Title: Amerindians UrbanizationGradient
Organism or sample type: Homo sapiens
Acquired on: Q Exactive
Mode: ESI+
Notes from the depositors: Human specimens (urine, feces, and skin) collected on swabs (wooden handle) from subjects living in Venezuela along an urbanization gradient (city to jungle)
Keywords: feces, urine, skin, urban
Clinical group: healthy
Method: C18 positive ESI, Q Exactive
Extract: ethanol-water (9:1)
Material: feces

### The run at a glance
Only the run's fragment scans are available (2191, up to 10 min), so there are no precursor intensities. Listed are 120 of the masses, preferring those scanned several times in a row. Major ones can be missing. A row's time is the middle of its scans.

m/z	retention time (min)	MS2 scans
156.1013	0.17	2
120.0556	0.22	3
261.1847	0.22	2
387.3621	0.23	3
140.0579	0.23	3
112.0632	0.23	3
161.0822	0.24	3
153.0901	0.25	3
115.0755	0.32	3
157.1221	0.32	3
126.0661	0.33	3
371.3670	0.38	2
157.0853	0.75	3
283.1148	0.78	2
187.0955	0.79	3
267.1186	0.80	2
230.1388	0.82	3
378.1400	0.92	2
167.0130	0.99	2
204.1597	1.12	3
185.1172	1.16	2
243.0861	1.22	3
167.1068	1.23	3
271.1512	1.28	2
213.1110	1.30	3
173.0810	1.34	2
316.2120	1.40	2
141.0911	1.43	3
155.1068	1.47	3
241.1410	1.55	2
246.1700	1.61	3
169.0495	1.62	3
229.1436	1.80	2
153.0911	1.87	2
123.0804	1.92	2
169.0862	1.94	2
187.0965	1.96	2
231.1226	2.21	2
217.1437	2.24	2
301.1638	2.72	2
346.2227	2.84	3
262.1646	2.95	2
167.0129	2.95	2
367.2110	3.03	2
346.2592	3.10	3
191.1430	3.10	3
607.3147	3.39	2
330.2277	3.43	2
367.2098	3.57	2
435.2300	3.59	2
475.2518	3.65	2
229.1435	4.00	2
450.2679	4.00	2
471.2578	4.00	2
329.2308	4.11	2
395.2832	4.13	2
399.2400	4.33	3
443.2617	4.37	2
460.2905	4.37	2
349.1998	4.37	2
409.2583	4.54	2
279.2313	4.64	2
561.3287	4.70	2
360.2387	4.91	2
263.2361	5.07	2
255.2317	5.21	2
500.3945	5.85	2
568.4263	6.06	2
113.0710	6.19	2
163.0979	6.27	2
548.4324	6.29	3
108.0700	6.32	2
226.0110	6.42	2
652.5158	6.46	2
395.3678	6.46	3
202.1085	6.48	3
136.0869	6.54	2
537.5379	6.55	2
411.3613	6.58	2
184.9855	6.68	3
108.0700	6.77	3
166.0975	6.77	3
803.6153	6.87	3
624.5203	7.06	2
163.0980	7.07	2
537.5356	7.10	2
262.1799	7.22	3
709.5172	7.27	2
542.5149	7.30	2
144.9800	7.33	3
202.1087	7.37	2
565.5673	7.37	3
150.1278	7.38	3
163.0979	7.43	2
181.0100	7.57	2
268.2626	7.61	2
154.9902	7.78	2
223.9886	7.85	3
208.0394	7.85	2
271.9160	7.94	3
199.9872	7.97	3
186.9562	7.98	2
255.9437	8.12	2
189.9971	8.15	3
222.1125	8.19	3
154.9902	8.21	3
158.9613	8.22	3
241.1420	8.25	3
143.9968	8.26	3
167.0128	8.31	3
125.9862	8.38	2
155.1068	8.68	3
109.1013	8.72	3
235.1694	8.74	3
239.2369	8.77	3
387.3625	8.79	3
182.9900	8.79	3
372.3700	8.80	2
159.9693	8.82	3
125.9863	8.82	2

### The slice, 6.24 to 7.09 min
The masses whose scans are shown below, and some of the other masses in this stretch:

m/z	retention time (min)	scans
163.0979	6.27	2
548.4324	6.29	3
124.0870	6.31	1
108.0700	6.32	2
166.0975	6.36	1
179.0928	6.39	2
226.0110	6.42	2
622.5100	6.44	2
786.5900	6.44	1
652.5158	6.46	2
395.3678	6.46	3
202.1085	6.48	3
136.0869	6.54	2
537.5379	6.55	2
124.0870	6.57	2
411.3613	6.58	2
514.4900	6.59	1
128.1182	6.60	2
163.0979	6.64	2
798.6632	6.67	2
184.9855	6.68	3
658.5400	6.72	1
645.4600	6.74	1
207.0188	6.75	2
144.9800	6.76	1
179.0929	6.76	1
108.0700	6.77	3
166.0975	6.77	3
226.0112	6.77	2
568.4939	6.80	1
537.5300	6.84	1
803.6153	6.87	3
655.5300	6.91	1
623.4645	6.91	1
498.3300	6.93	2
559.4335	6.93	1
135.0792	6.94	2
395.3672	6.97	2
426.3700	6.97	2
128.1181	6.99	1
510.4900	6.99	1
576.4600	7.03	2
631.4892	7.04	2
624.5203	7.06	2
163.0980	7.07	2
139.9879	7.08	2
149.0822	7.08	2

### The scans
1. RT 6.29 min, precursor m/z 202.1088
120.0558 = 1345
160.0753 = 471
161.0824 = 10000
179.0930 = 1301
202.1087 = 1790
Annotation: Ion formula C10H12N5+; adduct and structure open. Estimated probability 1.00.
Fragment ions:
- 202.1087 precursor
- 161.0824 C8H9N4+
- 120.0558 C6H6N3+

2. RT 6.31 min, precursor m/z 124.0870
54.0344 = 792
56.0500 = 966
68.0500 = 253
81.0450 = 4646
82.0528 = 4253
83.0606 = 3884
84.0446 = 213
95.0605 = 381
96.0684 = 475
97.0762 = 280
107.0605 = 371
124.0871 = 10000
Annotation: Ion formula C6H10N3+; adduct and structure open. Estimated probability 1.00.
Fragment ions:
- 124.0871 precursor
- 107.0605 C6H7N2+
- 97.0762 C5H9N2+
- 95.0605 C5H7N2+
- 83.0606 C4H7N2+
- 81.0450 C4H5N2+
- 68.0500 C4H6N+
- 56.0500 C3H6N+
- 54.0344 C3H4N+

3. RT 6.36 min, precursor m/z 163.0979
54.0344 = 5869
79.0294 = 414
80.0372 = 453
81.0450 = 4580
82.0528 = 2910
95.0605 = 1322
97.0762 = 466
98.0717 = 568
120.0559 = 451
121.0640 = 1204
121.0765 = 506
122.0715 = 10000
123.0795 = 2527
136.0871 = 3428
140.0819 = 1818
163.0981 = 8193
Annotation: Ion formula C8H11N4+; adduct and structure open. Estimated probability 1.00.
Fragment ions:
- 163.0981 precursor
- 136.0871 C7H10N3+
- 122.0715 C6H8N3+
- 121.0765 C7H9N2+
- 121.0640 C6H7N3+•
- 120.0559 C6H6N3+
- 98.0717 C4H8N3+
- 97.0762 C5H9N2+
- 95.0605 C5H7N2+
- 81.0450 C4H5N2+
- 79.0294 C4H3N2+
- 54.0344 C3H4N+

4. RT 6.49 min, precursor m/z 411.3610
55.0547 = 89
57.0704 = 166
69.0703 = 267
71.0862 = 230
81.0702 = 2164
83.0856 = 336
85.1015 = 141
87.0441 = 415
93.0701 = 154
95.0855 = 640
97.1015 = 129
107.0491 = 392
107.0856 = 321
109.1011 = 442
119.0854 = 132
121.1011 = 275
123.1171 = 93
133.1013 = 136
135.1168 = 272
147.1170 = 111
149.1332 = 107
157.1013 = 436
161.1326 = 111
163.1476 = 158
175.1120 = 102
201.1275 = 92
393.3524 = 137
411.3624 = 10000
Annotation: Ion formula C29H47O+; adduct and structure open. Estimated probability 1.00.
Fragment ions:
- 411.3624 precursor
- 393.3524 C29H45+
- 201.1275 C14H17O+
- 175.1120 C12H15O+
- 163.1476 C12H19+
- 161.1326 C12H17+
- 157.1013 C12H13+
- 149.1332 C11H17+
- 147.1170 C11H15+
- 135.1168 C10H15+
- 123.1171 C9H15+
- 119.0854 C9H11+
- 109.1011 C8H13+
- 107.0856 C8H11+
- 107.0491 C7H7O+
- 97.1015 C7H13+
- 95.0855 C7H11+
- 93.0701 C7H9+
- 85.1015 C6H13+
- 83.0856 C6H11+
- 81.0702 C6H9+
- 71.0862 C5H11+
- 69.0703 C5H9+
- 57.0704 C4H9+
- 55.0547 C4H7+

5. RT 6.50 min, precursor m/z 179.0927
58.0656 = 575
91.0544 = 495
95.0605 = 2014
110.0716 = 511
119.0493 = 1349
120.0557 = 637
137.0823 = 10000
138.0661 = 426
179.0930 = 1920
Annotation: Ion formula C8H11N4O+; adduct and structure open. Estimated probability 0.99.
Fragment ions:
- 179.0930 precursor
- 138.0661 C6H8N3O+
- 137.0823 C6H9N4+
- 120.0557 C6H6N3+
- 110.0716 C5H8N3+
- 95.0605 C5H7N2+
- 58.0656 C3H8N+

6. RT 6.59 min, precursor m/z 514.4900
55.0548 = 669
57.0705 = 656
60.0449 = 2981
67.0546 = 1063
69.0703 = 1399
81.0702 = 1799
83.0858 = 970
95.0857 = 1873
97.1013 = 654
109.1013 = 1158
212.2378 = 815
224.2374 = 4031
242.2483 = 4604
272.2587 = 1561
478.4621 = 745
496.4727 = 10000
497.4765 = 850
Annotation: By mass alone: 109.1013 C8H13+, 97.1013 C7H13+, 95.0857 C7H11+, 83.0858 C6H11+, 81.0702 C6H9+, 69.0703 C5H9+, 67.0546 C5H7+, 60.0449 C2H6NO+, 57.0705 C4H9+, 55.0548 C4H7+. No confident formula. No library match.

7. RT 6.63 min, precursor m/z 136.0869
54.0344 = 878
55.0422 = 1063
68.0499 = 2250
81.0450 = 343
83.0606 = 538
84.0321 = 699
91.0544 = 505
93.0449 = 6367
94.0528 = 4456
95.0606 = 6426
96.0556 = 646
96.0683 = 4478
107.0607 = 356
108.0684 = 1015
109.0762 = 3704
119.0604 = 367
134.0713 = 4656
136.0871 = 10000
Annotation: Ion formula C7H10N3+; adduct and structure open. Estimated probability 1.00.
Fragment ions:
- 136.0871 precursor
- 119.0604 C7H7N2+
- 109.0762 C6H9N2+
- 108.0684 C6H8N2+•
- 107.0607 C6H7N2+
- 95.0606 C5H7N2+
- 94.0528 C5H6N2+•
- 93.0449 C5H5N2+
- 83.0606 C4H7N2+
- 81.0450 C4H5N2+
- 68.0499 C4H6N+
- 54.0344 C3H4N+

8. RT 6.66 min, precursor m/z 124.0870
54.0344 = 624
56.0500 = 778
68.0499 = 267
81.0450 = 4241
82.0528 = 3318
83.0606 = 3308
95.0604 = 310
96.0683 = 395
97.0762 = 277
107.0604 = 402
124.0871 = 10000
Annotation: Ion formula C6H10N3+; adduct and structure open. Estimated probability 1.00.
Fragment ions:
- 124.0871 precursor
- 107.0604 C6H7N2+
- 97.0762 C5H9N2+
- 95.0604 C5H7N2+
- 83.0606 C4H7N2+
- 81.0450 C4H5N2+
- 68.0499 C4H6N+
- 56.0500 C3H6N+
- 54.0344 C3H4N+

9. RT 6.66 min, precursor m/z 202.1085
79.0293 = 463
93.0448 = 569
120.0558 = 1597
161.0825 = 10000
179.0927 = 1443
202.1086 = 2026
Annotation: Ion formula C10H12N5+; adduct and structure open. Estimated probability 1.00.
Fragment ions:
- 202.1086 precursor
- 161.0825 C8H9N4+
- 120.0558 C6H6N3+
- 93.0448 C5H5N2+
- 79.0293 C4H3N2+

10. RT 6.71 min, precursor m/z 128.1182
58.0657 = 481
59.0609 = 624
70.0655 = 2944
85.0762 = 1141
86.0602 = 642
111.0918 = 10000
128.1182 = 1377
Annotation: Ion formula C6H14N3+; adduct and structure open. Estimated probability 1.00.
Possible structures for C6H13N3 [M+H]+ (probability):
- 2-(2-methyl-4,5-dihydroimidazol-1-yl)ethanamine, CC1=NCCN1CCN (0.10)
- none of these (0.90)
Fragment ions:
- 128.1182 precursor
- 111.0918 C6H11N2+
- 85.0762 C4H9N2+
- 70.0655 C4H8N+
- 59.0609 C2H7N2+
- 58.0657 C3H8N+

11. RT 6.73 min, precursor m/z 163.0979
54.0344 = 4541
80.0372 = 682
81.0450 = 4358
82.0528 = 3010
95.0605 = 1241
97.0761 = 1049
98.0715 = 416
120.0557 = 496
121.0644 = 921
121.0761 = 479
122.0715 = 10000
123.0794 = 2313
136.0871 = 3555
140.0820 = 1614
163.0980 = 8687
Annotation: Ion formula C8H11N4+; adduct and structure open. Estimated probability 1.00.
Fragment ions:
- 163.0980 precursor
- 136.0871 C7H10N3+
- 122.0715 C6H8N3+
- 121.0761 C7H9N2+
- 120.0557 C6H6N3+
- 98.0715 C4H8N3+
- 97.0761 C5H9N2+
- 95.0605 C5H7N2+
- 81.0450 C4H5N2+
- 54.0344 C3H4N+

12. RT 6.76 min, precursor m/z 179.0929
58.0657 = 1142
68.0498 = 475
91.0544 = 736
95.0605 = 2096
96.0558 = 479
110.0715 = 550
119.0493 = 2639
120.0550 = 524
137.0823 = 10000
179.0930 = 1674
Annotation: Ion formula C8H11N4O+; adduct and structure open. Estimated probability 0.99.
Fragment ions:
- 179.0930 precursor
- 137.0823 C6H9N4+
- 110.0715 C5H8N3+
- 96.0558 C4H6N3+
- 95.0605 C5H7N2+
- 68.0498 C4H6N+
- 58.0657 C3H8N+

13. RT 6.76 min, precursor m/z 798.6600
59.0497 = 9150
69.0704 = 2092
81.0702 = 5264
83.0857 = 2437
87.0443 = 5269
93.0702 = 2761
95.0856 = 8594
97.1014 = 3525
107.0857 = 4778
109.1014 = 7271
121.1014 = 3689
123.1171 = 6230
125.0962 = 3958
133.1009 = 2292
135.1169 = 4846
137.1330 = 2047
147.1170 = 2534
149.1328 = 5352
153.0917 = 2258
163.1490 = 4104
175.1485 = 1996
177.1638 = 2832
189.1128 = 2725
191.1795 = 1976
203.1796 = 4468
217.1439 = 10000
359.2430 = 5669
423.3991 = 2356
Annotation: By mass alone: 163.1490 C12H19+, 149.1328 C11H17+, 147.1170 C11H15+, 137.1330 C10H17+, 135.1169 C10H15+, 123.1171 C9H15+, 109.1014 C8H13+, 107.0857 C8H11+, 97.1014 C7H13+, 95.0856 C7H11+, 93.0702 C7H9+, 87.0443 C4H7O2+, 83.0857 C6H11+, 81.0702 C6H9+, 69.0704 C5H9+, 59.0497 C3H7O+. No confident formula. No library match.

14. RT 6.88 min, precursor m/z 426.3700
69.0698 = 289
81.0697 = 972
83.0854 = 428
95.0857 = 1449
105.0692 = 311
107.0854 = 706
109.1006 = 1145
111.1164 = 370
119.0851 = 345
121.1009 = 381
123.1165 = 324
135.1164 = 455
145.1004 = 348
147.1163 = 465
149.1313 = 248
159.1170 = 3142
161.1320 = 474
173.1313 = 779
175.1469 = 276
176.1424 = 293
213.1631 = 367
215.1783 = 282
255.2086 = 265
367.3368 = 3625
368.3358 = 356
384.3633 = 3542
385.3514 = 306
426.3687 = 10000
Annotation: By mass alone: 161.1320 C12H17+, 159.1170 C12H15+, 147.1163 C11H15+, 135.1164 C10H15+, 123.1165 C9H15+, 119.0851 C9H11+, 111.1164 C8H15+, 109.1006 C8H13+, 107.0854 C8H11+, 105.0692 C8H9+, 95.0857 C7H11+, 83.0854 C6H11+, 81.0697 C6H9+, 69.0698 C5H9+. No confident formula. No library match.

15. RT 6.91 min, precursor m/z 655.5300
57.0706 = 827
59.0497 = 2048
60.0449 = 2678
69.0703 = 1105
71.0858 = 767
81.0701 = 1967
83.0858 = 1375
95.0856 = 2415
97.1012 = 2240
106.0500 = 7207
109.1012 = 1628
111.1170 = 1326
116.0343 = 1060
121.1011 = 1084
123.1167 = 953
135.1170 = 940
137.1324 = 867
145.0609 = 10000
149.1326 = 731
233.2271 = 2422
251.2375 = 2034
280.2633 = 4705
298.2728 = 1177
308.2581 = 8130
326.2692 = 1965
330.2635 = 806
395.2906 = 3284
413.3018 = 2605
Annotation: C37H71N2O7+; most likely C37H70N2O7 as [M+H]+. No structure assigned. Estimated probability 1.00.
Fragment ions:
- 413.3018 C22H41N2O5+
- 395.2906 C22H39N2O4+
- 330.2635 C18H36NO4+
- 326.2692 C19H36NO3+
- 308.2581 C19H34NO2+
- 298.2728 C18H36NO2+
- 280.2633 C18H34NO+
- 251.2375 C17H31O+
- 233.2271 C17H29+
- 149.1326 C11H17+
- 145.0609 C5H9N2O3+
- 137.1324 C10H17+
- 135.1170 C10H15+
- 123.1167 C9H15+
- 116.0343 C4H6NO3+
- 111.1170 C8H15+
- 109.1012 C8H13+
- 106.0500 C3H8NO3+
- 97.1012 C7H13+
- 95.0856 C7H11+
- 83.0858 C6H11+
- 81.0701 C6H9+
- 71.0858 C5H11+
- 69.0703 C5H9+
- 60.0449 C2H6NO+
- 59.0497 C3H7O+
- 57.0706 C4H9+

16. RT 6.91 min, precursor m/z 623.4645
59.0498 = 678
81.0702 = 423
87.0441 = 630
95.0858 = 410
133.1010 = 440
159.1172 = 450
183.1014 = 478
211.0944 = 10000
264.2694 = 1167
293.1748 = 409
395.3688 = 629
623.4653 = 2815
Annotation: C38H64NaO5+; most likely C38H64O5 as [M+Na]+. No structure assigned. Another ion of the same compound would help confirm this. Estimated probability 0.72.
Fragment ions:
- 623.4653 precursor
- 395.3688 C29H47+
- 293.1748 C17H25O4+
- 211.0944 C9H16NaO4+
- 183.1014 C10H15O3+
- 159.1172 C12H15+
- 95.0858 C7H11+
- 87.0441 C4H7O2+
- 81.0702 C6H9+
- 59.0498 C3H7O+

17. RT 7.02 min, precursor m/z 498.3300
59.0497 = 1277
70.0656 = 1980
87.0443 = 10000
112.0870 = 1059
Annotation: Tentative composition C23H48NO10+. A better scan would help confirm this. Estimated probability 0.71.
Possible structures for C23H44O10 [M+NH4]+ (probability):
- CC(COC(C)COC(C)COC(C)COC(C)COC(C)COC(C)COC=O)OC=O (in silico) (0.11)
- none of these (0.89)
Fragment ions:
- 87.0443 C4H7O2+
- 59.0497 C3H7O+

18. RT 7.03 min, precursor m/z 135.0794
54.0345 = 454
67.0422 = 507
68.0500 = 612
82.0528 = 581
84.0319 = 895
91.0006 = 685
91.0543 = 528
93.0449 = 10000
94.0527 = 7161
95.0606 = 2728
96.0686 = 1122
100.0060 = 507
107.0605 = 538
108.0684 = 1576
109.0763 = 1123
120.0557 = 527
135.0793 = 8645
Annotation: Mass differences fit HCN to 108.0684. By mass alone: 107.0605 C6H7N2+, 95.0606 C5H7N2+, 93.0449 C5H5N2+, 91.0543 C7H7+, 68.0500 C4H6N+. No confident formula. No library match.

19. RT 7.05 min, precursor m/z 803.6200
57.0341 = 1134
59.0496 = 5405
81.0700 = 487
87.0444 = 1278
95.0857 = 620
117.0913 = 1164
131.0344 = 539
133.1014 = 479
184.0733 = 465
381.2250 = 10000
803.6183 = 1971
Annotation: By mass alone: 95.0857 C7H11+, 87.0444 C4H7O2+, 59.0496 C3H7O+, 57.0341 C3H5O+. No confident formula. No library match.

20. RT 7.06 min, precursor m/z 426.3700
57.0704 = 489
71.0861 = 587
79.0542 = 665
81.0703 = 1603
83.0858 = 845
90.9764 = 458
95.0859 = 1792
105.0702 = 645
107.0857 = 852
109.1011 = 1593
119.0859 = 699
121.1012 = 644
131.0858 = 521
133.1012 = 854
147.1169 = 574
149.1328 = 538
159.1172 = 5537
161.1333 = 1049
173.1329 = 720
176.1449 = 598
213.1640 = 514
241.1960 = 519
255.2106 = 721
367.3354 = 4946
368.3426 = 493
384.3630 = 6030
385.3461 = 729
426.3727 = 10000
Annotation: Tentative composition C29H48NO+. Estimated probability 0.76. Class: Steroids and steroid derivatives.
Possible structures (probability):
- CC(=O)NC1CCC2(C)C(=CC=C3C2CCC2(C)C3CCC2C(C)CCCC(C)C)C1 as [M+H]+ (0.07)
- CC(=O)NC1CC2C3CCC(C(C)CCCC(C)C)C3(C)CCC2C2(C)CCC(O)CC12O as [M+H-2H2O]+ (0.04)
- none of these (0.89)
Fragment ions:
- 426.3727 precursor
- 385.3461 C27H45O+
- 384.3630 C27H46N+
- 367.3354 C27H43+
- 255.2106 C19H27+
- 241.1960 C18H25+
- 213.1640 C16H21+
- 173.1329 C13H17+
- 161.1333 C12H17+
- 159.1172 C12H15+
- 149.1328 C11H17+
- 147.1169 C11H15+
- 131.0858 C10H11+
- 119.0859 C9H11+
- 109.1011 C8H13+
- 107.0857 C8H11+
- 105.0702 C8H9+
- 95.0859 C7H11+
- 83.0858 C6H11+
- 81.0703 C6H9+
- 79.0542 C6H7+
- 71.0861 C5H11+
- 57.0704 C4H9+

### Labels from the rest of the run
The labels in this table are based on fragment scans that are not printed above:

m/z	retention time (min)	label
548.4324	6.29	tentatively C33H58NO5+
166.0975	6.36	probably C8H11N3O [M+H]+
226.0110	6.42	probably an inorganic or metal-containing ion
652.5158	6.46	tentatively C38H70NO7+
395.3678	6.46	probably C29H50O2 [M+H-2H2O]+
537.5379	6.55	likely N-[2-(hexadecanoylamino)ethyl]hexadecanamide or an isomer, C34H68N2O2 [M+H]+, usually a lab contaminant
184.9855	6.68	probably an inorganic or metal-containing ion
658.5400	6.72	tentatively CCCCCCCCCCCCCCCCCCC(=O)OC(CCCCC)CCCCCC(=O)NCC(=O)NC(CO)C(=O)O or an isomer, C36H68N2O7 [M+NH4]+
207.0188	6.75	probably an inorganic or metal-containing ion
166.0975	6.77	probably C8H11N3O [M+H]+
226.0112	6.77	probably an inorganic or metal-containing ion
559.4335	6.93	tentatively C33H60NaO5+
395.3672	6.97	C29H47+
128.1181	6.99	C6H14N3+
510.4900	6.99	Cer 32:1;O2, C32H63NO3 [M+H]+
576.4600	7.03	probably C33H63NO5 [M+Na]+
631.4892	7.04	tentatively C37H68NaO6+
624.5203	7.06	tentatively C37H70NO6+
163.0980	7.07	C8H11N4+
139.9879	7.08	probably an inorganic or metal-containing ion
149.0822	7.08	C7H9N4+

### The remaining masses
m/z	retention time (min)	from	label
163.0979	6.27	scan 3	C8H11N4+
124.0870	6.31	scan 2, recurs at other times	C6H10N3+ (perhaps background, or a peak's tail)
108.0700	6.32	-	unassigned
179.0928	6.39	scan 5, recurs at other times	C8H11N4O+ (perhaps background, or a peak's tail)
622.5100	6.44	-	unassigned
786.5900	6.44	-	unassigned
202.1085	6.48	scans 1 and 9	C10H12N5+
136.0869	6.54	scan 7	C7H10N3+
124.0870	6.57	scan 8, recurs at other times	C6H10N3+ (perhaps background, or a peak's tail)
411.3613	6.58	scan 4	C29H47O+
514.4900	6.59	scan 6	unassigned
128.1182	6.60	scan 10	C6H14N3+
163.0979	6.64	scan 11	C8H11N4+
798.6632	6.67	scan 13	unassigned
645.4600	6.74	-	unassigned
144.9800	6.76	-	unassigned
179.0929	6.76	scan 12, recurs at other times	C8H11N4O+ (perhaps background, or a peak's tail)
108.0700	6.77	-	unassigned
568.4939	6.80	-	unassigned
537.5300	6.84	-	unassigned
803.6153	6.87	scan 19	unassigned
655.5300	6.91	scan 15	probably C37H70N2O7 [M+H]+
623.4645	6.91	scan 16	probably C38H64O5 [M+Na]+
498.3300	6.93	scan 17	tentatively C23H48NO10+
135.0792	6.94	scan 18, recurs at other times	unassigned (perhaps background, or a peak's tail)
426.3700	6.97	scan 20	tentatively C29H48NO+